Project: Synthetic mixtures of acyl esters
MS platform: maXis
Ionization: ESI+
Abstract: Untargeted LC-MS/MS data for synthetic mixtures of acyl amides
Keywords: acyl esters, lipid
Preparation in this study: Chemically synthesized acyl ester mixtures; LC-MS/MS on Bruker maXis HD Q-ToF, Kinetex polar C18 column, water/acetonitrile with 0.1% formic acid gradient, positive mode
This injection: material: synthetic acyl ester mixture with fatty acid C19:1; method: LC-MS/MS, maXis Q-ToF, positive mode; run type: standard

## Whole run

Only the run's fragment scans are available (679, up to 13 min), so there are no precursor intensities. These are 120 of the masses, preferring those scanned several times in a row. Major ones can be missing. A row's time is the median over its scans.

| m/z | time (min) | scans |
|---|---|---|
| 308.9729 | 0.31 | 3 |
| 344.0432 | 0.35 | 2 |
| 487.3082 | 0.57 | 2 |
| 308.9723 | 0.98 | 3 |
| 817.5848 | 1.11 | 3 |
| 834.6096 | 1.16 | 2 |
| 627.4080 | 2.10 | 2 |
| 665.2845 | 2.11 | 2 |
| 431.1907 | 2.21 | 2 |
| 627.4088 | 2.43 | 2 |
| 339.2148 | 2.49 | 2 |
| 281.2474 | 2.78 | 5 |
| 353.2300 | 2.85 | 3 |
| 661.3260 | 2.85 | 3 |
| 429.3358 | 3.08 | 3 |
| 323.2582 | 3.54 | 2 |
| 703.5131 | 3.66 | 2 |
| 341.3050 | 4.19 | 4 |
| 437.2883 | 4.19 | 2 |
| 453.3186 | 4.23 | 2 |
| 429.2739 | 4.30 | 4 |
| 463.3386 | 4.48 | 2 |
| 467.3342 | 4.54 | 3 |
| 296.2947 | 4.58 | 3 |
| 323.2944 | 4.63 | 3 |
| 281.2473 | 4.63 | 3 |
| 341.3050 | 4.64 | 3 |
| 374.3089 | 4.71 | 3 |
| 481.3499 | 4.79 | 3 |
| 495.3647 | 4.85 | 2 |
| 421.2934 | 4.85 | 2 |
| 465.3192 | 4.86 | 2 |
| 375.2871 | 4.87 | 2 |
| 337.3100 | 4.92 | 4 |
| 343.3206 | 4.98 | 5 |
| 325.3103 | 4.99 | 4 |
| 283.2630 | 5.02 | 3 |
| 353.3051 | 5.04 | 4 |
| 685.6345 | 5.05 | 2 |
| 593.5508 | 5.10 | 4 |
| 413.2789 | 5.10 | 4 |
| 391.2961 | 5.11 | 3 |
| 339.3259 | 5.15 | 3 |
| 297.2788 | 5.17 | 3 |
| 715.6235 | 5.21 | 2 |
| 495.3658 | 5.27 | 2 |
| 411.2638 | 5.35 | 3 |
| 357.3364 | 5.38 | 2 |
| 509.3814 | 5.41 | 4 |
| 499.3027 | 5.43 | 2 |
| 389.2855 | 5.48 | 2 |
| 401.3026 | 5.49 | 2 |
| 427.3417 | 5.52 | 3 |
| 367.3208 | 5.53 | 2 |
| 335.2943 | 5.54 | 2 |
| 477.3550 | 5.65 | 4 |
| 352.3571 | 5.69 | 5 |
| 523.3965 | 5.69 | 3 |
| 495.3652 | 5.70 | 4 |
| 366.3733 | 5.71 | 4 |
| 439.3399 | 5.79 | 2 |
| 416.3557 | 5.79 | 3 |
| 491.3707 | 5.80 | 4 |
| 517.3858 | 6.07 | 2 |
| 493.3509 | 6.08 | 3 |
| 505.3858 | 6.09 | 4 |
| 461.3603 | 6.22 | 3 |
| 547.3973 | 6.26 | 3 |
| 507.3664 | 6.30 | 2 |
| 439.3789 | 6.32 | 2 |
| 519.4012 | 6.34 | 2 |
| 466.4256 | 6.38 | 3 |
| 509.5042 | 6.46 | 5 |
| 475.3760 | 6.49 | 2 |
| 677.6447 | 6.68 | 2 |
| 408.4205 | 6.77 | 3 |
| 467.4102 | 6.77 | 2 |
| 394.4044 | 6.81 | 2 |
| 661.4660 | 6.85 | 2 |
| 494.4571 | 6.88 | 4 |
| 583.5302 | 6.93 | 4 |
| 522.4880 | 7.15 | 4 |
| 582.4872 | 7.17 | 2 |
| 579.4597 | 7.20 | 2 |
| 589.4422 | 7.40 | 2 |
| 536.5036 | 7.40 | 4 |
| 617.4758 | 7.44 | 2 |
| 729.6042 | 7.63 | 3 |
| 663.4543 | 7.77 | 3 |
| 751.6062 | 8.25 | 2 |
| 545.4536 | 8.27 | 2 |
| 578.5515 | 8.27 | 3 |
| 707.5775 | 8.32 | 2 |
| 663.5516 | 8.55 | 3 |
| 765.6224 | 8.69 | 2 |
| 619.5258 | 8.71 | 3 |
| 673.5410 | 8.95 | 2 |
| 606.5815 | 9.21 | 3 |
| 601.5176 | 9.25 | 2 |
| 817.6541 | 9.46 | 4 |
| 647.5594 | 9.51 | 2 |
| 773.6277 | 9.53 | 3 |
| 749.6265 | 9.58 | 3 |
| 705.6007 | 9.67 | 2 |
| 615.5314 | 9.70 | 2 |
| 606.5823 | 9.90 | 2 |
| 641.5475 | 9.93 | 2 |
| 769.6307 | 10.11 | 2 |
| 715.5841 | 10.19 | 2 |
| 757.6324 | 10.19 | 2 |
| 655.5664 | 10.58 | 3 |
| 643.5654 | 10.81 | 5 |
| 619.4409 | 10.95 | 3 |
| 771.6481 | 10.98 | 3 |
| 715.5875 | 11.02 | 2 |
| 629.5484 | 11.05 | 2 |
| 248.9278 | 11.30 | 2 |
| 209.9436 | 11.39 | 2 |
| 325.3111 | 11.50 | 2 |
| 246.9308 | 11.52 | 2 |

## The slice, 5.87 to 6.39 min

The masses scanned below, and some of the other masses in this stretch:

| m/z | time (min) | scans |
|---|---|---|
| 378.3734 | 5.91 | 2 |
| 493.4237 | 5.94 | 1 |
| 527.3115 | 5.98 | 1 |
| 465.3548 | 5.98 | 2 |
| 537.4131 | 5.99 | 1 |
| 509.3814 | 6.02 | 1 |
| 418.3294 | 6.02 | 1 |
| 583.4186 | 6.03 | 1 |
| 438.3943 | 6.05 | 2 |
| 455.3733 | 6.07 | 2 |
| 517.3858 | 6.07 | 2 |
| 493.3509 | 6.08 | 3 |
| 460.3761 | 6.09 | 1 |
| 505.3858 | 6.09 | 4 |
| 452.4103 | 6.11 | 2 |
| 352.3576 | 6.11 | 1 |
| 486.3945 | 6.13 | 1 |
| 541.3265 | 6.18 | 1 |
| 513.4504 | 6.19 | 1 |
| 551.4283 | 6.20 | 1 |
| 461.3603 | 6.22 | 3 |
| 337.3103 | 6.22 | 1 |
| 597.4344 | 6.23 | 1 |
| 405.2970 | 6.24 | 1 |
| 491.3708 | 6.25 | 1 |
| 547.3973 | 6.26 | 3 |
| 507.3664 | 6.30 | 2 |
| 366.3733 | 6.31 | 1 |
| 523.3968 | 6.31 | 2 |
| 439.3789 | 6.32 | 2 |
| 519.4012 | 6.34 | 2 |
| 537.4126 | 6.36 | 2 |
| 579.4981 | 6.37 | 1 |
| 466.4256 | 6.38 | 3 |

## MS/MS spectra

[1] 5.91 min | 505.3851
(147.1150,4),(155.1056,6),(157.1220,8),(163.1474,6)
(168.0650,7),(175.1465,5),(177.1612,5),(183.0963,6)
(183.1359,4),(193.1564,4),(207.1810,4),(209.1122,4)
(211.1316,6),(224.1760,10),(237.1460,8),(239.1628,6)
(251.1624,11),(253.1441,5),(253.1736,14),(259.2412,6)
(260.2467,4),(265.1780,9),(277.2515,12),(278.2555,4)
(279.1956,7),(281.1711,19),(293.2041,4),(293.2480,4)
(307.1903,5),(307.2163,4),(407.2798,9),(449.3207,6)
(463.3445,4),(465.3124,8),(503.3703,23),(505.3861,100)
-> Neutral losses: C4H8 to 449.3207. Small ions: 163.1474 C12H19+, 157.1220 C9H17O2+.

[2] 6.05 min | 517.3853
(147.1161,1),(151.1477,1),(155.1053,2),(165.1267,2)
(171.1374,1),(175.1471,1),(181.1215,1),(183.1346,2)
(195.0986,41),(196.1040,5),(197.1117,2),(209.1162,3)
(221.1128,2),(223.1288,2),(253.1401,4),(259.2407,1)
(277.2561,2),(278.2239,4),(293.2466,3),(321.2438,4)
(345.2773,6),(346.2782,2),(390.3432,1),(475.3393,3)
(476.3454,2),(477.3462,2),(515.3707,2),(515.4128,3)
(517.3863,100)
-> Tentative composition C30H54NaO5+. This ion alone may not settle the call. (p = 0.78).
Peak assignments:
- 517.3863 C30H54NaO5+ (precursor)
- 475.3393 C27H48NaO5+ loss of C3H6
- 293.2466 C19H33O2+
- 278.2239 C18H30O2+•
- 253.1401 C12H22NaO4+
- 209.1162 C12H17O3+
- 195.0986 C9H16NaO3+
- 183.1346 C9H20NaO2+
- 165.1267 C11H17O+

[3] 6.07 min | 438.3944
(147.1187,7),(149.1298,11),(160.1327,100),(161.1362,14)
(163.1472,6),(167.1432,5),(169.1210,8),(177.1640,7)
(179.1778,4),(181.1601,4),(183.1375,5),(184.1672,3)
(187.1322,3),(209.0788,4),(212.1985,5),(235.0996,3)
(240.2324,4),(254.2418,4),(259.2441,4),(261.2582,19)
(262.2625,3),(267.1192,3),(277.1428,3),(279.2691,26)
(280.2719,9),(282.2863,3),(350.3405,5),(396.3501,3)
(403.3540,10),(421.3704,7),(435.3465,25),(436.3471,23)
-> Ion formula C27H52NO3+; adduct and structure open. (p = 0.96).
Peak assignments:
- 350.3405 C23H44NO+ loss of C4H8O2
- 261.2582 C19H33+
- 183.1375 C11H19O2+
- 177.1640 C13H21+
- 169.1210 C10H17O2+
- 167.1432 C11H19O+
- 163.1472 C12H19+
- 160.1327 C8H18NO2+

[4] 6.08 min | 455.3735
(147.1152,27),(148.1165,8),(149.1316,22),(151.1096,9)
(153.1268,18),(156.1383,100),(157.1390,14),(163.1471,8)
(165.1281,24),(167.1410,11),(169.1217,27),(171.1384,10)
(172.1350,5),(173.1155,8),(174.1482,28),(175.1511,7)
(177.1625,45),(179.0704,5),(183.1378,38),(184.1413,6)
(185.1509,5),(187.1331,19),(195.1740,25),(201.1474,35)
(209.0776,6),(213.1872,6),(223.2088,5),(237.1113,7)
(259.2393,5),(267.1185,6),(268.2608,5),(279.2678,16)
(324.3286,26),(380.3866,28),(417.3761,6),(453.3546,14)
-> Small ions: 171.1384 C10H19O2+, 163.1471 C12H19+, 156.1383 C9H18NO+.

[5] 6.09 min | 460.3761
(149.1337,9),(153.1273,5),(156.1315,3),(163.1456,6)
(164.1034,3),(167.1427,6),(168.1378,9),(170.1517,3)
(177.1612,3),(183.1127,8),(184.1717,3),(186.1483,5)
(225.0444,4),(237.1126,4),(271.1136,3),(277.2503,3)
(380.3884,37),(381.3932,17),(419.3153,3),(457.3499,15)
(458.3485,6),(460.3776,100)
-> Ion formula C27H51NNaO3+; adduct and structure open. This ion alone may not settle the call. (p = 0.94).
Peak assignments:
- 460.3776 C27H51NNaO3+ (precursor)
- 380.3884 C25H50NO+ loss of C2HNaO2
- 277.2503 C17H34NaO+
- 186.1483 C10H20NO2+
- 168.1378 C10H18NO+
- 167.1427 C11H19O+
- 164.1034 C8H15NNaO+
- 153.1273 C10H17O+

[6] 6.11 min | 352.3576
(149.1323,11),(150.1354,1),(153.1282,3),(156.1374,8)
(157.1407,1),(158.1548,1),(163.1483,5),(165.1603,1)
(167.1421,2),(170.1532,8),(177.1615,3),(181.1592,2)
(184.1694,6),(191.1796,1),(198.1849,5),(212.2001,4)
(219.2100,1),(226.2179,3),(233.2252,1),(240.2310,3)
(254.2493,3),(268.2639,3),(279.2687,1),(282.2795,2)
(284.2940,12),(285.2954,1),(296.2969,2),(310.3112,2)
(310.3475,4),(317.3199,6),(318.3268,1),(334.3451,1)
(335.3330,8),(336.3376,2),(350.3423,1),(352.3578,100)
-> Probably FA 23:1 amide, C23H45NO, as [M+H]+. (p = 0.76).
Peak assignments:
- 352.3578 C23H46NO+ (precursor)
- 334.3451 C23H44N+ loss of H2O
- 317.3199 C23H41+ loss of H2O + NH3
- 310.3475 C21H44N+ loss of C2H2O
- 310.3112 C20H40NO+ loss of C3H6
- 284.2940 C18H38NO+ loss of C5H8
- 282.2795 C18H36NO+ loss of C5H10
- 279.2687 C19H35O+ loss of C4H11N
- 268.2639 C17H34NO+ loss of C6H12
- 240.2310 C15H30NO+
- 212.2001 C13H26NO+
- 198.1849 C12H24NO+
- 191.1796 C14H23+
- 184.1694 C11H22NO+
- 181.1592 C12H21O+
- 170.1532 C10H20NO+
- 167.1421 C11H19O+
- 163.1483 C12H19+
- 156.1374 C9H18NO+

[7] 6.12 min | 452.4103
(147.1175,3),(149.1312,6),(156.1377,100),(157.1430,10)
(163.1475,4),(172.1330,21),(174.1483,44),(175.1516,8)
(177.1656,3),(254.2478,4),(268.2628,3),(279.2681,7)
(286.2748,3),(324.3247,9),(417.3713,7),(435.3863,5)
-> Tentative composition C28H54NO3+. (p = 0.65).
Peak assignments:
- 417.3713 C28H49O2+ loss of H2O + NH3
- 324.3247 C21H42NO+
- 279.2681 C19H35O+
- 174.1483 C9H20NO2+
- 172.1330 C9H18NO2+
- 156.1377 C9H18NO+

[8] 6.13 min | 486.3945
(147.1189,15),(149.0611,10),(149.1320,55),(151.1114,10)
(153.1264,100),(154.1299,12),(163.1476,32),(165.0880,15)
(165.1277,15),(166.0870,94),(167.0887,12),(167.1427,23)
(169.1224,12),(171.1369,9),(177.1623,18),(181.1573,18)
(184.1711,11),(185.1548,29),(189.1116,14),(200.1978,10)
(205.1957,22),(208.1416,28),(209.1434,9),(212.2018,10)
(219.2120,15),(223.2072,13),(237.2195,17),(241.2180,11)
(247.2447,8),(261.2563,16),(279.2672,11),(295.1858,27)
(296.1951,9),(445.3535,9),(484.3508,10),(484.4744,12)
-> Tentative composition C31H52NO3+.

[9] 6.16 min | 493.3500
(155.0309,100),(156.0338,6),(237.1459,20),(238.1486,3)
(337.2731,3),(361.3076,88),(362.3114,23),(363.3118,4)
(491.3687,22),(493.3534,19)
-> Ion formula C27H50NaO6+; adduct and structure open. (p = 1.00).
Peak assignments:
- 493.3534 C27H50NaO6+ (precursor)
- 361.3076 C22H42NaO2+
- 237.1459 C12H22NaO3+
- 155.0309 C5H8NaO4+

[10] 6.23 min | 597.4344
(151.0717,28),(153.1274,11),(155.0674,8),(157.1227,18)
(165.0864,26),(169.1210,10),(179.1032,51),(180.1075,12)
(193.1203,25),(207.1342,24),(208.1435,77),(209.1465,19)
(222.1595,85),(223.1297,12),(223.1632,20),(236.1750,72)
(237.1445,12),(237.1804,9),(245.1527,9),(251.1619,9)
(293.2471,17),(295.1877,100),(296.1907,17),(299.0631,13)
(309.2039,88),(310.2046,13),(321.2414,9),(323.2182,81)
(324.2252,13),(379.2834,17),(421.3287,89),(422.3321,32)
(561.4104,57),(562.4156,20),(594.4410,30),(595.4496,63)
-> Neutral losses: 2 H2O to 561.4104. Small ions: 157.1227 C9H17O2+, 153.1274 C10H17O+.

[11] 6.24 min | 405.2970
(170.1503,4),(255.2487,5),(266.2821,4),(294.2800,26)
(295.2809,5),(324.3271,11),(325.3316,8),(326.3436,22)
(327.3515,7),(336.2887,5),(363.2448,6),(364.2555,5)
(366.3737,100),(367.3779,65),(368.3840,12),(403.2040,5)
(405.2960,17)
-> Tentative composition C23H42NaO4+. This ion alone may not settle the call. Some main peaks are unassigned, so the spectrum may be mixed.

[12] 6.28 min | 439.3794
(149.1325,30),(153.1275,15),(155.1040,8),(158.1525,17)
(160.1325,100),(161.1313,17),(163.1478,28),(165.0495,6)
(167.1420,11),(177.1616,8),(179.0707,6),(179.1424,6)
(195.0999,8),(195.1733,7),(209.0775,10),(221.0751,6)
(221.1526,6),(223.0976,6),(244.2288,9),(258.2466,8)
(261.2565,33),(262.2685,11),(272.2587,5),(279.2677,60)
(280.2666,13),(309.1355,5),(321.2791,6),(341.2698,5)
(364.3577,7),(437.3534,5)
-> Ion formula C27H51O4+; adduct and structure open. (p = 0.95). Class: Fatty Acyls.
Peak assignments:
- 321.2791 C21H37O2+
- 279.2677 C19H35O+
- 261.2565 C19H33+
- 221.1526 C14H21O2+
- 195.1733 C13H23O+
- 179.1424 C12H19O+
- 167.1420 C11H19O+
- 163.1478 C12H19+
- 161.1313 C12H17+
- 153.1275 C10H17O+

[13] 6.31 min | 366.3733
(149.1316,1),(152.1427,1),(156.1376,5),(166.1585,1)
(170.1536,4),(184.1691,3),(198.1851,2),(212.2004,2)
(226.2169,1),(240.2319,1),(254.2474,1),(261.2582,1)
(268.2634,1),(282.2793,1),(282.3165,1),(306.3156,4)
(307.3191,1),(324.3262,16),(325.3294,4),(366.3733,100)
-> Ion C24H48NO+, likely [M+H]+ of C24H47NO; structure open. (p = 0.92).
Peak assignments:
- 366.3733 C24H48NO+ (precursor)
- 324.3262 C21H42NO+ loss of C3H6
- 306.3156 C21H40N+ loss of C3H8O
- 282.2793 C18H36NO+ loss of C6H12
- 268.2634 C17H34NO+ loss of C7H14
- 254.2474 C16H32NO+
- 240.2319 C15H30NO+
- 226.2169 C14H28NO+
- 212.2004 C13H26NO+
- 198.1851 C12H24NO+
- 184.1691 C11H22NO+
- 170.1536 C10H20NO+
- 166.1585 C11H20N+
- 156.1376 C9H18NO+
- 152.1427 C10H18N+

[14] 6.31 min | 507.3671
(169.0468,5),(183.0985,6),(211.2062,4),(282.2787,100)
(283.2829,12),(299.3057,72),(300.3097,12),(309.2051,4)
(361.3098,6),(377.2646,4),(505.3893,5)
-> Tentative composition C28H52NaO6+. This scan alone may not settle the call.

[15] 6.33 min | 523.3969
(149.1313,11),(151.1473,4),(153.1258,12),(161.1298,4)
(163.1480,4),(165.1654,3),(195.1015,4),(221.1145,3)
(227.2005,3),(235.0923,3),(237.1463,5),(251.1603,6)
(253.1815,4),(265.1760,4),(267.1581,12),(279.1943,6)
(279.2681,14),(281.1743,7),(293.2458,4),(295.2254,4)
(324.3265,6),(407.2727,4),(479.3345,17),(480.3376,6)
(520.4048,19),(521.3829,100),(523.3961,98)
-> Tentative composition C29H56NaO6+.

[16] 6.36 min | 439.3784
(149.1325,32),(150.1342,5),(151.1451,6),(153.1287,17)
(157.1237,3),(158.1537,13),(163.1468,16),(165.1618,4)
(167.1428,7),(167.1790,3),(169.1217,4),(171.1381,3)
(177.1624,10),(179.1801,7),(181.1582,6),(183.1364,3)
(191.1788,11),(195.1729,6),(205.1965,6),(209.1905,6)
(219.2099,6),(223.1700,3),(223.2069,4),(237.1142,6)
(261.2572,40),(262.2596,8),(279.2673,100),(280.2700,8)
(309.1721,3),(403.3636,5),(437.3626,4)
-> C27H50O4, seen as [M+H]+: *OC(CCCCC)CC(=O)O with * = one 19:1 acyl chain. Double-bond position and branching are not determined.
Peak assignments:
- 279.2673 C19H35O+
- 261.2572 C19H33+
- 219.2099 C16H27+
- 209.1905 C14H25O+
- 191.1788 C14H23+
- 181.1582 C12H21O+
- 171.1381 C10H19O2+
- 169.1217 C10H17O2+
- 167.1790 C12H23+
- 167.1428 C11H19O+

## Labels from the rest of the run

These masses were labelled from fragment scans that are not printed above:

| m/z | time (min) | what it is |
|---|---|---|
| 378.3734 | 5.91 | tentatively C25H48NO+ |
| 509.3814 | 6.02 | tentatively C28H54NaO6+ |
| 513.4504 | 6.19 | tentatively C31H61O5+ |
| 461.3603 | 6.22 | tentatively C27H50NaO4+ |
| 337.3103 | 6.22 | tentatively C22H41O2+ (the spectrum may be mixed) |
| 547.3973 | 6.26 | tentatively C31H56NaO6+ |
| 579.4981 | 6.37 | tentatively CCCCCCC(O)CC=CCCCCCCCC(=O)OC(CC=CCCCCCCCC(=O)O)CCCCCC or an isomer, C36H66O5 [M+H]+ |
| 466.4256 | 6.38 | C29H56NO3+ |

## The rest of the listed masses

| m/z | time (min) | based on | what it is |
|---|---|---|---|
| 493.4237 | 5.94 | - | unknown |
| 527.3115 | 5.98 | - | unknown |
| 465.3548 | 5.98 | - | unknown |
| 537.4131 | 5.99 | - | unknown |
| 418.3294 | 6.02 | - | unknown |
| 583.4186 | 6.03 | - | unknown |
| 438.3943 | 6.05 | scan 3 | C27H52NO3+ |
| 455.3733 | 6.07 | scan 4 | unknown |
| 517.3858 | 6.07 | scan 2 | tentatively C30H54NaO5+ |
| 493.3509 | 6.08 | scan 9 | C27H50NaO6+ |
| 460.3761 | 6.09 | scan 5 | probably C27H51NNaO3+ |
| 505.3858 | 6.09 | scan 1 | unknown |
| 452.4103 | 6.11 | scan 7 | tentatively C28H54NO3+ |
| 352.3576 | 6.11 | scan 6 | likely FA 23:1 amide, C23H45NO [M+H]+, usually a lab contaminant |
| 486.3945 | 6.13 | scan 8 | tentatively C31H52NO3+ |
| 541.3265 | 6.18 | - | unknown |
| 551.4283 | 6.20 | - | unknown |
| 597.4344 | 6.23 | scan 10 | unknown |
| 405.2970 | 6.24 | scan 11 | tentatively C23H42NaO4+ (the spectrum may be mixed) |
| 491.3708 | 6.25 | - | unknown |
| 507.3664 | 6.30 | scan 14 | tentatively C28H52NaO6+ |
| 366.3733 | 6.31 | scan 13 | probably C24H47NO [M+H]+ |
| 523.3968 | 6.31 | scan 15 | tentatively C29H56NaO6+ |
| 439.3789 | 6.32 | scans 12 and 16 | probably C27H50O4 [M+H]+ |
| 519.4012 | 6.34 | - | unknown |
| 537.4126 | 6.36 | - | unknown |